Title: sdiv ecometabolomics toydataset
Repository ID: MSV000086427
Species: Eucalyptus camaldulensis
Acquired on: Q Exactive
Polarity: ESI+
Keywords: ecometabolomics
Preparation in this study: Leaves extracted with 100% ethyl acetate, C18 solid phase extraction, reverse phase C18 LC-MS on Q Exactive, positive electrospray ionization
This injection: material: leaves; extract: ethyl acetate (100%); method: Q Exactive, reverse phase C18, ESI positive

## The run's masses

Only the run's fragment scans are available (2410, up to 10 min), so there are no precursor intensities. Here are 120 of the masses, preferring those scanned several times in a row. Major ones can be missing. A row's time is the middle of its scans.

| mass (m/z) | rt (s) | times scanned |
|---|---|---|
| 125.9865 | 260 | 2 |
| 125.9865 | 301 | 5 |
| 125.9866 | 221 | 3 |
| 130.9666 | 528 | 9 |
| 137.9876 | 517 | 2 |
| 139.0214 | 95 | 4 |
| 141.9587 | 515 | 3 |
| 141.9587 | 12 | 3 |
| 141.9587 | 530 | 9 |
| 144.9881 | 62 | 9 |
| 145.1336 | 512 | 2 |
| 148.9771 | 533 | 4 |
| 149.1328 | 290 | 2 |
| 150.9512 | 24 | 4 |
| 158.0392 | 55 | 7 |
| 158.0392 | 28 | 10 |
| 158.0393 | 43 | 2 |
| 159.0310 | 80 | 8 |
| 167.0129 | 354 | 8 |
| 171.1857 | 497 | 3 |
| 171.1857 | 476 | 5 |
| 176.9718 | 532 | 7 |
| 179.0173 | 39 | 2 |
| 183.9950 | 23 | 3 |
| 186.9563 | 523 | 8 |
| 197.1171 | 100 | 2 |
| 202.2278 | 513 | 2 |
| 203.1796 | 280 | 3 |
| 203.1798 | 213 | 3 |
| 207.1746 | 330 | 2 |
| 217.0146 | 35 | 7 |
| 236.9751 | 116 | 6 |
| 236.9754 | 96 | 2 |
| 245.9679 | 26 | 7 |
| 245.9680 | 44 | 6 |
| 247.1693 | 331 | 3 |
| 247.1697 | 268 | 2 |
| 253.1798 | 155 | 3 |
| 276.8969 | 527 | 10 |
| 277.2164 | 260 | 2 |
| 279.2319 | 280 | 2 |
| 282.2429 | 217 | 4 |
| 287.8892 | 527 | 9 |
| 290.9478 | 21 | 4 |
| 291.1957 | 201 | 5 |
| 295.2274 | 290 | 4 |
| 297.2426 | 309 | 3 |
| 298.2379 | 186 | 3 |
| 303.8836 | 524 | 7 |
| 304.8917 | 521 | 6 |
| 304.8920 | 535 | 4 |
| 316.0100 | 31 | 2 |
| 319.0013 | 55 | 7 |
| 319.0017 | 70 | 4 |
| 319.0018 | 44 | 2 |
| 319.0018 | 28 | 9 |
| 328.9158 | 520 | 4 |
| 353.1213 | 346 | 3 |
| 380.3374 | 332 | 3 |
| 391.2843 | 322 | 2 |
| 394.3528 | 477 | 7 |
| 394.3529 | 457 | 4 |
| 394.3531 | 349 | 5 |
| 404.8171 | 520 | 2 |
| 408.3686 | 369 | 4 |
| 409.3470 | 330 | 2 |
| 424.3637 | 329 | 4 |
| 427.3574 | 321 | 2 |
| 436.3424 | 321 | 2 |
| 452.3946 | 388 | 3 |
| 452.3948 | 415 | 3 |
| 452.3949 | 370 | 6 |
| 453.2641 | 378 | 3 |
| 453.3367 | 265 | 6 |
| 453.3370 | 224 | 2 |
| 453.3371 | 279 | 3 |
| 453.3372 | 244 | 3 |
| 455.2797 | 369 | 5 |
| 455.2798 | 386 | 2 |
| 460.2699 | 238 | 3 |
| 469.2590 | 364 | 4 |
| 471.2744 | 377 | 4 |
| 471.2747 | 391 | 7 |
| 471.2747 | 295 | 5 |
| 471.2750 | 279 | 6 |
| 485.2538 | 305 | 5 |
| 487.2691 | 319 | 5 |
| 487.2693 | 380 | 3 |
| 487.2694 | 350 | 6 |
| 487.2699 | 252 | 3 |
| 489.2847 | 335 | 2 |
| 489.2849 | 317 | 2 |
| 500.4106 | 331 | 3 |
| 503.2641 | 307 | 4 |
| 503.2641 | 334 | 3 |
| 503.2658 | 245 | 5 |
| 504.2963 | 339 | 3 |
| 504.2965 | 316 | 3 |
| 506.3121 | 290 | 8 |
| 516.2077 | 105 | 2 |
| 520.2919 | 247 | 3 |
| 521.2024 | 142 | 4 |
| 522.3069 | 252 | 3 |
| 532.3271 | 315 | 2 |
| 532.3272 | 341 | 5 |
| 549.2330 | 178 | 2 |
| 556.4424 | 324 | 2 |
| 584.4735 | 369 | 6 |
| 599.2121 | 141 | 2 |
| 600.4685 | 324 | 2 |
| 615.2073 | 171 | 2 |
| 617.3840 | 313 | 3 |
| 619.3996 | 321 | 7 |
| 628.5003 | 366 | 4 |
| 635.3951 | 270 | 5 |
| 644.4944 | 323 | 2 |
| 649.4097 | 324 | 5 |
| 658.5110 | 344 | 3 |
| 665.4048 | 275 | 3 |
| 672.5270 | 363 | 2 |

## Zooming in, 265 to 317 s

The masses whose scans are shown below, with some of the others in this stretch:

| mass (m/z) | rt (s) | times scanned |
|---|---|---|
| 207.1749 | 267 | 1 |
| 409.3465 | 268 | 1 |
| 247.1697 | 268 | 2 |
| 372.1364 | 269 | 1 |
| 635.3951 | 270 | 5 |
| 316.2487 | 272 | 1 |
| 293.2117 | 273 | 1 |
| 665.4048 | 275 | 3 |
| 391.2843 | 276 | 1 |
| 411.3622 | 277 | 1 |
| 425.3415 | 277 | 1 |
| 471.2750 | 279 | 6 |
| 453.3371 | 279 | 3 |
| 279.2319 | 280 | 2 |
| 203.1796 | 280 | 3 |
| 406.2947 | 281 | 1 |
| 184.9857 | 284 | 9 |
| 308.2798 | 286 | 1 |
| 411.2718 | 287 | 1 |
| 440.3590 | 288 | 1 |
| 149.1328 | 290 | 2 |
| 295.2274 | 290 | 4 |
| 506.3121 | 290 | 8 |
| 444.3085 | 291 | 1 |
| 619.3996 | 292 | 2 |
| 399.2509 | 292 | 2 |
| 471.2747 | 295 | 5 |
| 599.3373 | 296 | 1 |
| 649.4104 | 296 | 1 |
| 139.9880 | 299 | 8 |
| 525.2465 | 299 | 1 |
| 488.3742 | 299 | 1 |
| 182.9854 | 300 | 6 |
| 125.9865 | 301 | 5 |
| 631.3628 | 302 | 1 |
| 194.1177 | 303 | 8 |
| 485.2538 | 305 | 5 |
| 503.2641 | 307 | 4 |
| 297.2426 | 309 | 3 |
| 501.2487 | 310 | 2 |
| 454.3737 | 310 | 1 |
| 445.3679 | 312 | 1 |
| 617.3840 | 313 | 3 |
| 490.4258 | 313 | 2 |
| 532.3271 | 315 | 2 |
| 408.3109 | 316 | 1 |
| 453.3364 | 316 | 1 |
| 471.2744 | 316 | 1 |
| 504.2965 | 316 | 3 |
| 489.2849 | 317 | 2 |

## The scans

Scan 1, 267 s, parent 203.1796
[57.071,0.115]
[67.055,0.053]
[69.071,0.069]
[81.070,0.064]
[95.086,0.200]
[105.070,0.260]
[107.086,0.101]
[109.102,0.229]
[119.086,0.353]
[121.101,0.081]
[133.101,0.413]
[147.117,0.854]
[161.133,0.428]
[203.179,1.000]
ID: Ion formula C15H23+; adduct and structure open. Estimated probability 1.00.
Annotated peaks: 203.179 C15H23+ precursor; 161.133 C12H17+; 147.117 C11H15+; 133.101 C10H13+; 121.101 C9H13+; 119.086 C9H11+; 109.102 C8H13+; 107.086 C8H11+; 105.070 C8H9+; 95.086 C7H11+; 81.070 C6H9+; 69.071 C5H9+; 67.055 C5H7+; 57.071 C4H9+

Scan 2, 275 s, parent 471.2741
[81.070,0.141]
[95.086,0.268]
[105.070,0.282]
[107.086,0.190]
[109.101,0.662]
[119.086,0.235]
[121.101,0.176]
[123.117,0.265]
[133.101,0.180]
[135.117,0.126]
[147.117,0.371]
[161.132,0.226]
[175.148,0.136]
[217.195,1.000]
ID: Ion formula C28H39O6+; adduct and structure open. Estimated probability 0.97. Likely class: Prenol lipids.
Annotated peaks: 217.195 C16H25+; 175.148 C13H19+; 161.132 C12H17+; 147.117 C11H15+; 135.117 C10H15+; 133.101 C10H13+; 123.117 C9H15+; 121.101 C9H13+; 119.086 C9H11+; 109.101 C8H13+; 107.086 C8H11+; 105.070 C8H9+; 95.086 C7H11+; 81.070 C6H9+

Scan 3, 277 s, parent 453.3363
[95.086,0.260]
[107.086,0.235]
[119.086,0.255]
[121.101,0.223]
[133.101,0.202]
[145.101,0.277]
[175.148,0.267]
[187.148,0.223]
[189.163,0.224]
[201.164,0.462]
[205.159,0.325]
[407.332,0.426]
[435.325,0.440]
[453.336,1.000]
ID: Ion formula C30H45O3+; adduct and structure open. Estimated probability 1.00. Likely class: Prenol lipids.
Annotated peaks: 453.336 C30H45O3+ precursor; 435.325 C30H43O2+; 407.332 C29H43O+; 205.159 C14H21O+; 201.164 C15H21+; 189.163 C14H21+; 187.148 C14H19+; 175.148 C13H19+; 145.101 C11H13+; 133.101 C10H13+; 121.101 C9H13+; 119.086 C9H11+; 107.086 C8H11+; 95.086 C7H11+

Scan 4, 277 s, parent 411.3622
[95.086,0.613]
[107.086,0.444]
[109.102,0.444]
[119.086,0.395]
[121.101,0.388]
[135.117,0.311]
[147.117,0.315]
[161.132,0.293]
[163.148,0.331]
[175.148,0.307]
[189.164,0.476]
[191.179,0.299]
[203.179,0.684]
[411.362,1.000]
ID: Ion formula C29H47O+; adduct and structure open. Estimated probability 1.00. Likely class: Prenol lipids.
Annotated peaks: 411.362 C29H47O+ precursor; 203.179 C15H23+; 191.179 C14H23+; 189.164 C14H21+; 175.148 C13H19+; 163.148 C12H19+; 161.132 C12H17+; 147.117 C11H15+; 135.117 C10H15+; 121.101 C9H13+; 119.086 C9H11+; 109.102 C8H13+; 107.086 C8H11+; 95.086 C7H11+

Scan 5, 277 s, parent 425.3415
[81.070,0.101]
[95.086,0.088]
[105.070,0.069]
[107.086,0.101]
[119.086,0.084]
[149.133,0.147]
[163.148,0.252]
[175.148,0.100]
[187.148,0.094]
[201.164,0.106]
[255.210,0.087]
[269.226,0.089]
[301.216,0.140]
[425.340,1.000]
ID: Ion formula C29H45O2+; adduct and structure open. Estimated probability 0.99. Likely class: Prenol lipids.
Annotated peaks: 425.340 C29H45O2+ precursor; 301.216 C20H29O2+; 269.226 C20H29+; 255.210 C19H27+; 201.164 C15H21+; 187.148 C14H19+; 175.148 C13H19+; 163.148 C12H19+; 149.133 C11H17+; 119.086 C9H11+; 107.086 C8H11+; 105.070 C8H9+; 95.086 C7H11+; 81.070 C6H9+

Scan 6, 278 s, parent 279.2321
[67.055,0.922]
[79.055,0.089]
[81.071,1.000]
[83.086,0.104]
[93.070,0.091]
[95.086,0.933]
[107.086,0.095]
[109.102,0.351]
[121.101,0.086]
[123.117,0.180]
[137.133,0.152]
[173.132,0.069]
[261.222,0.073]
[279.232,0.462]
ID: Ion formula C18H31O2+; adduct and structure open. Estimated probability 1.00. Likely class: Fatty Acyls.
Annotated peaks: 279.232 C18H31O2+ precursor; 261.222 C18H29O+; 137.133 C10H17+; 123.117 C9H15+; 121.101 C9H13+; 109.102 C8H13+; 107.086 C8H11+; 95.086 C7H11+; 93.070 C7H9+; 83.086 C6H11+; 81.071 C6H9+; 79.055 C6H7+; 67.055 C5H7+

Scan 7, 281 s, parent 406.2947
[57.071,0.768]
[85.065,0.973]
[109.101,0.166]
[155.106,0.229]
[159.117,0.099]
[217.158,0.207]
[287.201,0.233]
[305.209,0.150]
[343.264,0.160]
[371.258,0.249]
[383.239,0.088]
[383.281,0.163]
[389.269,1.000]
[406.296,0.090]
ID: Ion formula C24H40NO4+; adduct and structure open. Estimated probability 0.98.
Annotated peaks: 406.296 C24H40NO4+ precursor; 389.269 C24H37O4+; 371.258 C24H35O3+; 343.264 C23H35O2+; 287.201 C19H27O2+; 217.158 C15H21O+; 159.117 C12H15+; 155.106 C9H15O2+; 109.101 C8H13+; 85.065 C5H9O+; 57.071 C4H9+

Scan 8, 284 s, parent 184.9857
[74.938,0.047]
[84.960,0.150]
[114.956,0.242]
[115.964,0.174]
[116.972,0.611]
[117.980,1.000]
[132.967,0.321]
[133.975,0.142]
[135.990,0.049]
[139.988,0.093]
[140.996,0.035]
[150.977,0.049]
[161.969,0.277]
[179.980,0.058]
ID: Likely inorganic or metal-containing ion. Estimated probability 0.80.

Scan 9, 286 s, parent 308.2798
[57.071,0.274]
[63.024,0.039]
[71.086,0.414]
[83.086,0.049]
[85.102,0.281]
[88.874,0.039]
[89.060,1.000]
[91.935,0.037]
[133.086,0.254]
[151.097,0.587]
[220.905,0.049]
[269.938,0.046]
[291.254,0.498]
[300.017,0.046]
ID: Ion C16H38NO4+, likely [M+NH4]+ of C16H34O4; structure open. Estimated probability 0.96. Likely class: Organooxygen compounds.
Annotated peaks: 291.254 C16H35O4+; 151.097 C6H15O4+; 85.102 C6H13+; 83.086 C6H11+; 71.086 C5H11+; 57.071 C4H9+
Candidates for C16H34O4 [M+NH4]+, with the chance of each: 2-[2-(2-decoxyethoxy)ethoxy]ethanol, CCCCCCCCCCOCCOCCOCCO 0.49; 2-[2-[2-(8-methylnonoxy)ethoxy]ethoxy]ethanol, CC(C)CCCCCCCOCCOCCOCCO 0.14; 2-[2-[2-(3-methylnonoxy)ethoxy]ethoxy]ethanol, CCCCCCC(C)CCOCCOCCOCCO 0.06; 2-[2-[2-(7-methylnonoxy)ethoxy]ethoxy]ethanol, CCC(C)CCCCCCOCCOCCOCCO 0.04; something else 0.27

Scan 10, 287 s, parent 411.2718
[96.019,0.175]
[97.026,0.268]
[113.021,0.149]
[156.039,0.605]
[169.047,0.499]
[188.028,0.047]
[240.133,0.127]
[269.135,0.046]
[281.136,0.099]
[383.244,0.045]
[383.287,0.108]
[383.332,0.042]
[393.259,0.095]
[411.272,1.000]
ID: Ion C21H40NaO6+, likely [M+Na]+ of C21H40O6; structure open. Estimated probability 0.85.
Annotated peaks: 411.272 C21H40NaO6+ precursor; 281.136 C13H22NaO5+; 169.047 C6H10NaO4+; 113.021 C3H6NaO3+; 97.026 C3H6NaO2+

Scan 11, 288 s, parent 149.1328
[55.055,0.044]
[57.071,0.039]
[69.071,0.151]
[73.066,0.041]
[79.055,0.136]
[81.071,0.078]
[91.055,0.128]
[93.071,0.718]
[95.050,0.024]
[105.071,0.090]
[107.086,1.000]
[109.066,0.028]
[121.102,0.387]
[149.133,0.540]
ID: Ion formula C11H17+; adduct and structure open. Estimated probability 1.00.
Annotated peaks: 149.133 C11H17+ precursor; 121.102 C9H13+; 107.086 C8H11+; 105.071 C8H9+; 93.071 C7H9+; 91.055 C7H7+; 81.071 C6H9+; 79.055 C6H7+; 69.071 C5H9+; 55.055 C4H7+

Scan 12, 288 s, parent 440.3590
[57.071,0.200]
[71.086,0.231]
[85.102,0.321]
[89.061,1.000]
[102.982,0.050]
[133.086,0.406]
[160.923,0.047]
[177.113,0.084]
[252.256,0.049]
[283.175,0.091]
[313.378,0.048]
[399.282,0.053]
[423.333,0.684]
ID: Tentatively CCCCCCCCCCOCCOCCOCCOCCOCCOCCO or a related isomer (C22H46O7, [M+NH4]+). Estimated probability 0.62. Likely class: Organooxygen compounds.
Annotated peaks: 423.333 C22H47O7+; 283.175 C12H27O7+; 177.113 C8H17O4+; 133.086 C6H13O3+; 89.061 C4H9O2+; 85.102 C6H13+; 71.086 C5H11+; 57.071 C4H9+

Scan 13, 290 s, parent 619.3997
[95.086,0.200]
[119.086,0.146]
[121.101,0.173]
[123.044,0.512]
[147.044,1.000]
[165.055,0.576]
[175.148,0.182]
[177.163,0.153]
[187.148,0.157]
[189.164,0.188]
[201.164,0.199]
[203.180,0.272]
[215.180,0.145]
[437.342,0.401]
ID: Tentatively 3-O-cis-Coumaroylmaslinic acid, CC1(C)CCC2(C(=O)O)CCC3(C)C(=CCC4C5(C)CC(O)C(OC(=O)C=Cc6ccc(O)cc6)C(C)(C)C5CCC43C)C2C1 or a related isomer (C39H54O6, [M+H]+). Estimated probability 0.51. Likely class: Prenol lipids.
Annotated peaks: 437.342 C30H45O2+; 215.180 C16H23+; 203.180 C15H23+; 201.164 C15H21+; 189.164 C14H21+; 187.148 C14H19+; 177.163 C13H21+; 175.148 C13H19+; 165.055 C9H9O3+; 147.044 C9H7O2+; 123.044 C7H7O2+; 121.101 C9H13+; 119.086 C9H11+; 95.086 C7H11+
Candidates for C39H54O6 [M+H]+, with the chance of each: 3-O-cis-Coumaroylmaslinic acid, CC1(C)CCC2(C(=O)O)CCC3(C)C(=CCC4C5(C)CC(O)C(OC(=O)C=Cc6ccc(O)cc6)C(C)(C)C5CCC43C)C2C1 0.12; CC1CCC2(C(=O)O)CCC3(C)C(=CCC4C5(C)CC(O)C(OC(=O)C=Cc6ccc(O)cc6)C(C)(C)C5CCC43C)C2C1C 0.07; coumaroylhederagenin, CC1(C)CCC2(C(=O)O)CCC3(C)C(=CCC4C5(C)CCC(O)C(C)(COC(=O)C=Cc6ccc(O)cc6)C5CCC43C)C2C1 0.03; something else 0.78

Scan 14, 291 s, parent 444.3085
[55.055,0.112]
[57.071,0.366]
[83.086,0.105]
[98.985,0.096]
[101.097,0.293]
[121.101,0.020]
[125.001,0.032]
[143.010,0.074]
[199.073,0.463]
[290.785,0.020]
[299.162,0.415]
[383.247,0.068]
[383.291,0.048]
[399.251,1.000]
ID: Ion C20H47NO7P+, likely [M+NH4]+ of C20H43O7P; structure open. Estimated probability 0.87. Likely class: Organic phosphoric acids and derivatives.
Annotated peaks: 399.251 C18H40O7P+; 299.162 C12H28O6P+; 199.073 C6H16O5P+; 143.010 C2H8O5P+; 101.097 C6H13O+; 98.985 H4O4P+; 83.086 C6H11+; 57.071 C4H9+; 55.055 C4H7+

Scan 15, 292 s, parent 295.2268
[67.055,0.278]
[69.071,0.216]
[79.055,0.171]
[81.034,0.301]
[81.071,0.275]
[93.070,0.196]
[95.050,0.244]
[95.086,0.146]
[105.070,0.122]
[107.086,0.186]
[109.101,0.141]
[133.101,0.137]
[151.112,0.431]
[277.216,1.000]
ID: Tentatively the lipid FA 18:3;O (C18H30O3, [M+H]+). Estimated probability 0.56.
Annotated peaks: 277.216 C18H29O2+; 151.112 C10H15O+; 133.101 C10H13+; 109.101 C8H13+; 107.086 C8H11+; 105.070 C8H9+; 95.086 C7H11+; 95.050 C6H7O+; 93.070 C7H9+; 81.071 C6H9+; 81.034 C5H5O+; 79.055 C6H7+; 69.071 C5H9+; 67.055 C5H7+

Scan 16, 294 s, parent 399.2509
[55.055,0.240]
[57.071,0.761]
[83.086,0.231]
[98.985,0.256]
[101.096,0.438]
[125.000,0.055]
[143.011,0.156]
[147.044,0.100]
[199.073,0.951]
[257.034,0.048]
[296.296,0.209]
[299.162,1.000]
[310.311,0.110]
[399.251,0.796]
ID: C18H39O7P, seen as [M+H]+. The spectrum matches Tri(butoxyethyl)phosphate, CCCCOCCOP(=O)(OCCOCCCC)OCCOCCCC (MSI level 2). Regioisomers cannot be ruled out by MS2. Compound class: Organic phosphoric acids and derivatives.
Annotated peaks: 399.251 C18H40O7P+ precursor; 299.162 C12H28O6P+; 199.073 C6H16O5P+; 143.011 C2H8O5P+; 125.000 C2H6O4P+; 101.096 C6H13O+; 98.985 H4O4P+; 83.086 C6H11+; 57.071 C4H9+; 55.055 C4H7+

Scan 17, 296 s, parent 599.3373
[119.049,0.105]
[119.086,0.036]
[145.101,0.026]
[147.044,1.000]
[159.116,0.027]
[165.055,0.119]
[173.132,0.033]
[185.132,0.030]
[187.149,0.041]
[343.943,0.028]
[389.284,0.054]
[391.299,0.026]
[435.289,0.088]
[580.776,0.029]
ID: Tentative composition C38H47O6+. Estimated probability 0.78.
Annotated peaks: 435.289 C29H39O3+; 389.284 C28H37O+; 187.149 C14H19+; 165.055 C9H9O3+; 147.044 C9H7O2+; 119.049 C8H7O+

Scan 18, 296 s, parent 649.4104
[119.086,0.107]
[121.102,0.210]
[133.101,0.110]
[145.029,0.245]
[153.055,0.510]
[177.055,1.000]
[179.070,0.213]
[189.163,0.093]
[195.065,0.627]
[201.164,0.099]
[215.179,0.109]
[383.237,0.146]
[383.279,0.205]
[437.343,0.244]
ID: Ion C40H57O7+, likely [M+H]+ of C40H56O7; structure open. Estimated probability 0.79. Likely class: Prenol lipids.
Annotated peaks: 437.343 C30H45O2+; 383.279 C22H39O5+; 383.237 C28H31O+; 215.179 C16H23+; 201.164 C15H21+; 195.065 C10H11O4+; 189.163 C14H21+; 179.070 C10H11O3+; 177.055 C10H9O3+; 153.055 C8H9O3+; 145.029 C9H5O2+; 133.101 C10H13+; 121.102 C9H13+; 119.086 C9H11+

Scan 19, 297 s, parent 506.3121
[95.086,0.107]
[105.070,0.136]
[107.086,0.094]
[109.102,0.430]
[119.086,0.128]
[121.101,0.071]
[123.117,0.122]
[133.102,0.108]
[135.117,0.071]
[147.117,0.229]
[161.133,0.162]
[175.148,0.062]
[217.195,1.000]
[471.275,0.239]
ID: Ion C28H44NO7+, likely [M+NH4]+ of C28H40O7; structure open. Estimated probability 0.92.
Annotated peaks: 471.275 C28H39O6+; 217.195 C16H25+; 175.148 C13H19+; 161.133 C12H17+; 147.117 C11H15+; 135.117 C10H15+; 133.102 C10H13+; 123.117 C9H15+; 121.101 C9H13+; 119.086 C9H11+; 109.102 C8H13+; 107.086 C8H11+; 105.070 C8H9+; 95.086 C7H11+

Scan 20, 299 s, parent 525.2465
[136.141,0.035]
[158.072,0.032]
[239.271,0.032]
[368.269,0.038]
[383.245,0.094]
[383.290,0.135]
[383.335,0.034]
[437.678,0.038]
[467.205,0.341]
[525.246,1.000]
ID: Tentative composition C28H38NaO8+. Estimated probability 0.74.
Annotated peaks: 525.246 C28H38NaO8+ precursor; 467.205 C25H32NaO7+; 383.245 C21H35O6+

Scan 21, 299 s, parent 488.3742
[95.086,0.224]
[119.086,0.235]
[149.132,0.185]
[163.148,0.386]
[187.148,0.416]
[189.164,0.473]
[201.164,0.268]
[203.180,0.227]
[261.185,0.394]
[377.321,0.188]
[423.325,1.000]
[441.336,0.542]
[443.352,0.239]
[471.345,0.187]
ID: Ion formula C30H50NO4+; adduct and structure open. Estimated probability 1.00. Likely class: Prenol lipids.
Annotated peaks: 443.352 C29H47O3+; 441.336 C29H45O3+; 423.325 C29H43O2+; 377.321 C28H41+; 261.185 C17H25O2+; 203.180 C15H23+; 201.164 C15H21+; 189.164 C14H21+; 187.148 C14H19+; 163.148 C12H19+; 149.132 C11H17+; 119.086 C9H11+; 95.086 C7H11+

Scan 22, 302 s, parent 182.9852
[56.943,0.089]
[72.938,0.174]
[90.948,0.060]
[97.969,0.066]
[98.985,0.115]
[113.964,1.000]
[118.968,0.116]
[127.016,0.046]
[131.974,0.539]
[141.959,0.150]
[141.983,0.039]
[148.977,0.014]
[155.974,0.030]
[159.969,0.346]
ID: Likely inorganic or metal-containing ion. Estimated probability 0.80.

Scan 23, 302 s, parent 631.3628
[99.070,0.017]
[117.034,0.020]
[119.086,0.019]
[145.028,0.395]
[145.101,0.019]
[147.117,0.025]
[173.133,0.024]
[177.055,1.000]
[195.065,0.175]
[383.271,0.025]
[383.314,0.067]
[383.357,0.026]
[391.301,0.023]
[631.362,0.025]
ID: Tentative composition C39H51O7+. Estimated probability 0.72.
Annotated peaks: 631.362 C39H51O7+ precursor; 195.065 C10H11O4+; 177.055 C10H9O3+; 145.028 C9H5O2+

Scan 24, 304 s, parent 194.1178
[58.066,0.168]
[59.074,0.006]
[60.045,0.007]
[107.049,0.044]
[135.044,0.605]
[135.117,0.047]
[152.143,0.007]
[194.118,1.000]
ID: Ion C11H16NO2+, likely [M]+ of C11H16NO2; structure open. Estimated probability 0.88.
Annotated peaks: 194.118 C11H16NO2+ precursor; 135.117 C10H15+; 135.044 C8H7O2+; 107.049 C7H7O+; 58.066 C3H8N+
Candidates for C11H16NO2 [M]+, with the chance of each: (4-carboxyphenyl)methyl-trimethylazanium, C[N+](C)(C)Cc1ccc(C(=O)O)cc1 0.57; (3-carboxyphenyl)methyl-trimethylazanium, C[N+](C)(C)Cc1cccc(C(=O)O)c1 0.06; something else 0.37

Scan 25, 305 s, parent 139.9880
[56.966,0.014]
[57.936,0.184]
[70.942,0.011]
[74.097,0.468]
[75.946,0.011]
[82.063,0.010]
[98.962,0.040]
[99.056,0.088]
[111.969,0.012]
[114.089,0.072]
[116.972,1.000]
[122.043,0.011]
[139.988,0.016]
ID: Likely inorganic or metal-containing ion. This scan alone may not settle the call. Estimated probability 0.78.

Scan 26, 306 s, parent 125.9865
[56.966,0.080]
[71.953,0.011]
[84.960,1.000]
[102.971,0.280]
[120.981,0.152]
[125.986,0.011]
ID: Likely calcium adduct ion: CaC3H4NO2+. Estimated probability 0.65.

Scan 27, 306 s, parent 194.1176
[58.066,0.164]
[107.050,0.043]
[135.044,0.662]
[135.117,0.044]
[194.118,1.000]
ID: Ion C11H16NO2+, likely [M]+ of C11H16NO2; structure open. Estimated probability 0.88.
Annotated peaks: 194.118 C11H16NO2+ precursor; 135.117 C10H15+; 135.044 C8H7O2+; 107.050 C7H7O+; 58.066 C3H8N+
Candidates for C11H16NO2 [M]+, with the chance of each: (4-carboxyphenyl)methyl-trimethylazanium, C[N+](C)(C)Cc1ccc(C(=O)O)cc1 0.57; (3-carboxyphenyl)methyl-trimethylazanium, C[N+](C)(C)Cc1cccc(C(=O)O)c1 0.06; something else 0.37

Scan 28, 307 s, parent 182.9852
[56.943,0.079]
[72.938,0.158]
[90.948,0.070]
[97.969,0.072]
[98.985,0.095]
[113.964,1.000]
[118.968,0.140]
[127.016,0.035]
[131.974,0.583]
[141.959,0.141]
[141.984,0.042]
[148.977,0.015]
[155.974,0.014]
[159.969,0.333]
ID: Likely inorganic or metal-containing ion. Estimated probability 0.80.

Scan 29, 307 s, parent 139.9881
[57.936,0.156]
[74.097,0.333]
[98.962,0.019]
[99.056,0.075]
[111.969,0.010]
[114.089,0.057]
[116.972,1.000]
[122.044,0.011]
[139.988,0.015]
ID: Likely inorganic or metal-containing ion. This scan alone may not settle the call. Estimated probability 0.78.

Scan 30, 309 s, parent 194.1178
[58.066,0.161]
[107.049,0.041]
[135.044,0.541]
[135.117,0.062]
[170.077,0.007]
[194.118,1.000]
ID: Ion C11H16NO2+, likely [M]+ of C11H16NO2; structure open. Estimated probability 0.88.
Annotated peaks: 194.118 C11H16NO2+ precursor; 135.117 C10H15+; 135.044 C8H7O2+; 107.049 C7H7O+; 58.066 C3H8N+
Candidates for C11H16NO2 [M]+, with the chance of each: (4-carboxyphenyl)methyl-trimethylazanium, C[N+](C)(C)Cc1ccc(C(=O)O)cc1 0.57; (3-carboxyphenyl)methyl-trimethylazanium, C[N+](C)(C)Cc1cccc(C(=O)O)c1 0.06; something else 0.37

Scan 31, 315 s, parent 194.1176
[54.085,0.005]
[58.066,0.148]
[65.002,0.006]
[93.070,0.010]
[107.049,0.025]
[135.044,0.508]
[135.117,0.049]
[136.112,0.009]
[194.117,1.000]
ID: Ion C11H16NO2+, likely [M]+ of C11H16NO2; structure open. Estimated probability 0.88.
Annotated peaks: 194.117 C11H16NO2+ precursor; 135.117 C10H15+; 135.044 C8H7O2+; 107.049 C7H7O+; 58.066 C3H8N+
Candidates for C11H16NO2 [M]+, with the chance of each: (4-carboxyphenyl)methyl-trimethylazanium, C[N+](C)(C)Cc1ccc(C(=O)O)cc1 0.56; (3-carboxyphenyl)methyl-trimethylazanium, C[N+](C)(C)Cc1cccc(C(=O)O)c1 0.06; something else 0.38

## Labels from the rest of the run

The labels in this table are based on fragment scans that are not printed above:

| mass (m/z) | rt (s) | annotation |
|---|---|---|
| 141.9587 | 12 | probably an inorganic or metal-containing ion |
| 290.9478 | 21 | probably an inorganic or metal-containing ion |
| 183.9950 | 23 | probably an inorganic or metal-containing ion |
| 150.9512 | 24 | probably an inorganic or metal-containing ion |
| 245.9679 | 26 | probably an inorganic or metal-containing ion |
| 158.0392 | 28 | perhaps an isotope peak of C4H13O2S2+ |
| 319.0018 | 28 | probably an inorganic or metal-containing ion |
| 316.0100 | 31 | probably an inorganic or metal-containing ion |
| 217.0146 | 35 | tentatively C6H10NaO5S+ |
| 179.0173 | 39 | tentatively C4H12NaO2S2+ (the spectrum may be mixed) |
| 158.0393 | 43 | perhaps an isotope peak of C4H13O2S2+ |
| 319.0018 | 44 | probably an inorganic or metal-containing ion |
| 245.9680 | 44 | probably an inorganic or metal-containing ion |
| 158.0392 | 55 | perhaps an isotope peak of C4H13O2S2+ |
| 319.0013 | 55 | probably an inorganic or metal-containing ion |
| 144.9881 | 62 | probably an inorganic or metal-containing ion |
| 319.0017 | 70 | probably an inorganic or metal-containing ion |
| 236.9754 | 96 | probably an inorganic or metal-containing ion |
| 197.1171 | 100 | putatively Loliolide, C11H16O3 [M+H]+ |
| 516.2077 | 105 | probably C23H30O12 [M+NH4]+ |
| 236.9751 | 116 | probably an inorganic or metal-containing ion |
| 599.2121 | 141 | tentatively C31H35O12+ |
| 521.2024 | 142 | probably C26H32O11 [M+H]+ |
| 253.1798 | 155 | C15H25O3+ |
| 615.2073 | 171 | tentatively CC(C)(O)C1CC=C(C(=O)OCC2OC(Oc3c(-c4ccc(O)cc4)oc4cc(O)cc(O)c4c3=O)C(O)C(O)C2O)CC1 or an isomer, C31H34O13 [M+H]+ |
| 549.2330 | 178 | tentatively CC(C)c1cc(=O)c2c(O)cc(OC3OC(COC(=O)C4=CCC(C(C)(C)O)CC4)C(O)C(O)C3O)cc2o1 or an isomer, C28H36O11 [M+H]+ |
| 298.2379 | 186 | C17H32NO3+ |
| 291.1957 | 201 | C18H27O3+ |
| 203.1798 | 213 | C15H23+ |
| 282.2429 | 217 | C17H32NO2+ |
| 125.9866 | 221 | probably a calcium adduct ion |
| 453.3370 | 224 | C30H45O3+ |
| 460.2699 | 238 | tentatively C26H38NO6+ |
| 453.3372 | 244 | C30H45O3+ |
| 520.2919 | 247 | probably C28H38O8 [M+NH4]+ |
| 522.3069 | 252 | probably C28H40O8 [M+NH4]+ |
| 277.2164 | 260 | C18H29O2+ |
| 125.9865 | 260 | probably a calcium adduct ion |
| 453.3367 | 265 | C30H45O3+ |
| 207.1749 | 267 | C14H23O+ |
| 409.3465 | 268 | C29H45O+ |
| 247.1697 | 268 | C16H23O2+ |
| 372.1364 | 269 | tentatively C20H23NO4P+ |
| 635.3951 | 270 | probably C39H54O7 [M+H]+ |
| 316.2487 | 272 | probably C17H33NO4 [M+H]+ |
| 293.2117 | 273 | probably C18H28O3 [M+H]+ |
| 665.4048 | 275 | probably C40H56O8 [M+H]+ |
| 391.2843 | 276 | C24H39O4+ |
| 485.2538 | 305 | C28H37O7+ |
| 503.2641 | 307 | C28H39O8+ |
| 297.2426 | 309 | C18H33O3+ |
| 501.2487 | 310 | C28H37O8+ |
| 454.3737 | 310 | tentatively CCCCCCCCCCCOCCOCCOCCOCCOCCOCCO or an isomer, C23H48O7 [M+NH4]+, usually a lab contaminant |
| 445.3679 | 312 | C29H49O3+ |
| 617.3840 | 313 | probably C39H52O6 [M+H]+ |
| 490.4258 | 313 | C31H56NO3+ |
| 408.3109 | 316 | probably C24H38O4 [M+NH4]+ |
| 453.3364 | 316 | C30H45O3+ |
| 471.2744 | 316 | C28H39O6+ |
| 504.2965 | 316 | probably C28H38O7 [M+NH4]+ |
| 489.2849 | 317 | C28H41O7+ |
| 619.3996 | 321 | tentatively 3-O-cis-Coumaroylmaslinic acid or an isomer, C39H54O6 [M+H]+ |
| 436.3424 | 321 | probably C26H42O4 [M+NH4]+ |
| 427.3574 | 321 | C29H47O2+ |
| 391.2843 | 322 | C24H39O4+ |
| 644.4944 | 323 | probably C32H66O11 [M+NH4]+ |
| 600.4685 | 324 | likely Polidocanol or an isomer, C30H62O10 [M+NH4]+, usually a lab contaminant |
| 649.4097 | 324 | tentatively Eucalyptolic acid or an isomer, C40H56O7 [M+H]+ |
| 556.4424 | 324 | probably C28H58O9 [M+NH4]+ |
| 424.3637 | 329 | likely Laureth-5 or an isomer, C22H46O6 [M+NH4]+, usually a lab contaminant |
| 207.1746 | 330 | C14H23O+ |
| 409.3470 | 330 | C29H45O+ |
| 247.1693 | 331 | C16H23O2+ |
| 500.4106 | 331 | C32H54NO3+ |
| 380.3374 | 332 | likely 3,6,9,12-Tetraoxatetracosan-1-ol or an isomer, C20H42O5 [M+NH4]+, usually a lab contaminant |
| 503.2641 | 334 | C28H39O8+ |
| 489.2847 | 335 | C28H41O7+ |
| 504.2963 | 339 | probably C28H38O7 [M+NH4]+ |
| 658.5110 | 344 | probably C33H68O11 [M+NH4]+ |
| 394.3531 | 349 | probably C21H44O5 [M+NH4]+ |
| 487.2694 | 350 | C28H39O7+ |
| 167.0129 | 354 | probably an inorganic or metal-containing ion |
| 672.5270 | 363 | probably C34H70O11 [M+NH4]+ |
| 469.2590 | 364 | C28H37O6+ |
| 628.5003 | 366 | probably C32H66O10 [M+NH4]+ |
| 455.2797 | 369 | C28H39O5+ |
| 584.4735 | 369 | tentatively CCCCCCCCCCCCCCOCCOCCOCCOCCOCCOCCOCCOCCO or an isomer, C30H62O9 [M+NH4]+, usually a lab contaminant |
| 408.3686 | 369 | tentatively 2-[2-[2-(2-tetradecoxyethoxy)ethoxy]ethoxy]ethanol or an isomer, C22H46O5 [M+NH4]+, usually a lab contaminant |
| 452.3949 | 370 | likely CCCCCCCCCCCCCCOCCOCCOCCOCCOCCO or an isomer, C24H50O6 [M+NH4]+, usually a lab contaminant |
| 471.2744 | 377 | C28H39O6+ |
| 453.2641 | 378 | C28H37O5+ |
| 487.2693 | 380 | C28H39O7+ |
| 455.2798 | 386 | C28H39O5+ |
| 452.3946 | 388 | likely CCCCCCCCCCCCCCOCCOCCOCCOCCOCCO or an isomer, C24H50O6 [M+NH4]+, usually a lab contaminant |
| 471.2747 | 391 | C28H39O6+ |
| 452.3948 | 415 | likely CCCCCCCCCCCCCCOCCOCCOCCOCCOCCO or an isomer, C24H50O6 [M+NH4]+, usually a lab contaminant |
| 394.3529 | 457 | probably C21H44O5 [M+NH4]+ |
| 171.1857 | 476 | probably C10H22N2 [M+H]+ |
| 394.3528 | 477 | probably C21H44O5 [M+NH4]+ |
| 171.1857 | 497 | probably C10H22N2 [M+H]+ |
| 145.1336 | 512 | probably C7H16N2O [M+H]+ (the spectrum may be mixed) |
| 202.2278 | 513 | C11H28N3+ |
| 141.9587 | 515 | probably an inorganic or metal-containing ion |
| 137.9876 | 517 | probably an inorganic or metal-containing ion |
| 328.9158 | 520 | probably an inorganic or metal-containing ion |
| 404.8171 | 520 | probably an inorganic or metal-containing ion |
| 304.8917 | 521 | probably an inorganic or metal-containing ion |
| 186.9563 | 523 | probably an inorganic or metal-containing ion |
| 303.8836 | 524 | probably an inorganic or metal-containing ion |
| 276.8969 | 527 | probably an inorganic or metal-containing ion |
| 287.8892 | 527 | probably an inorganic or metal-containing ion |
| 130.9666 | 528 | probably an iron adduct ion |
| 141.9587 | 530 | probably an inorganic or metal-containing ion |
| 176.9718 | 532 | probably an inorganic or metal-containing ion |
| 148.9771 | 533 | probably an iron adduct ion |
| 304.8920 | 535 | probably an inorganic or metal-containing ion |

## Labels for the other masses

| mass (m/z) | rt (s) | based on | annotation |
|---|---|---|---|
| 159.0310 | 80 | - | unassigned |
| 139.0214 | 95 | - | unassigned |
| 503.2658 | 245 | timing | probably [M+H]+ of the molecule that gives 520.2919 (C28H38O8) |
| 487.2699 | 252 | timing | probably [M+H-H2O]+ of the molecule that gives 522.3069 (C28H40O8) |
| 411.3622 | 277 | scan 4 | C29H47O+ |
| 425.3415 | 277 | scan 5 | C29H45O2+ |
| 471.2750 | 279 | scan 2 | C28H39O6+ |
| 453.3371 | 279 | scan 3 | C30H45O3+ |
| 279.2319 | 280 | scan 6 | C18H31O2+ |
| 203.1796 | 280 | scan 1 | C15H23+ |
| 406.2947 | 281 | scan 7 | C24H40NO4+ |
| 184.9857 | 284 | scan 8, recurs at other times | probably an inorganic or metal-containing ion (perhaps background, or a peak's tail) |
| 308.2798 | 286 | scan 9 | probably C16H34O4 [M+NH4]+ |
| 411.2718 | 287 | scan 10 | probably C21H40O6 [M+Na]+ |
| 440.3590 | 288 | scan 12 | tentatively CCCCCCCCCCOCCOCCOCCOCCOCCOCCO or an isomer, C22H46O7 [M+NH4]+, usually a lab contaminant |
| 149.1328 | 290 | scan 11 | C11H17+ |
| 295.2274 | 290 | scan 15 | tentatively FA 18:3;O, C18H30O3 [M+H]+ |
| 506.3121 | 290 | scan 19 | probably C28H40O7 [M+NH4]+ |
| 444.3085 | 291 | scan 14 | probably C20H43O7P [M+NH4]+ |
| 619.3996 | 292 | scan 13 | tentatively 3-O-cis-Coumaroylmaslinic acid or an isomer, C39H54O6 [M+H]+ |
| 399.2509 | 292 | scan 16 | putatively Tri(butoxyethyl)phosphate, C18H39O7P [M+H]+, usually a lab contaminant |
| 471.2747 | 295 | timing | probably [M+H-H2O]+ of the molecule that gives 506.3121 (C28H40O7) |
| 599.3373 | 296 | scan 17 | tentatively C38H47O6+ |
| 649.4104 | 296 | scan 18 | probably C40H56O7 [M+H]+ |
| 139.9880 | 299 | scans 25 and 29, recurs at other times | probably an inorganic or metal-containing ion (perhaps background, or a peak's tail) |
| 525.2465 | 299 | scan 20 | tentatively C28H38NaO8+ |
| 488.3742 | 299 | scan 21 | C30H50NO4+ |
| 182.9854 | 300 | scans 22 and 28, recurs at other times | probably an inorganic or metal-containing ion (perhaps background, or a peak's tail) |
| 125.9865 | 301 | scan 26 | probably a calcium adduct ion |
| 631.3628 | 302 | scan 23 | tentatively C39H51O7+ |
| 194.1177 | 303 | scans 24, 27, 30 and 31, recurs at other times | probably C11H16NO2 [M]+ (perhaps background, or a peak's tail) |
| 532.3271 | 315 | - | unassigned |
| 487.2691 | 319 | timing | probably [M+H]+ of the molecule that gives 504.2965 (C28H38O7) |
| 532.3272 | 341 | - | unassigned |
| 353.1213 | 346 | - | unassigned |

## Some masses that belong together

- At 247 s, 2 masses probably come from one molecule, C28H38O8: 520.2919 [M+NH4]+ and 503.2658 [M+H]+.
- At 252 s, 2 masses probably come from one molecule, C28H40O8: 522.3069 [M+NH4]+ and 487.2699 [M+H-H2O]+.
- At 290 s, 2 masses probably come from one molecule, C28H40O7: 506.3121 [M+NH4]+ and 471.2747 [M+H-H2O]+.
- At 316 s, 2 masses probably come from one molecule, C28H38O7: 504.2965 [M+NH4]+ and 487.2691 [M+H]+.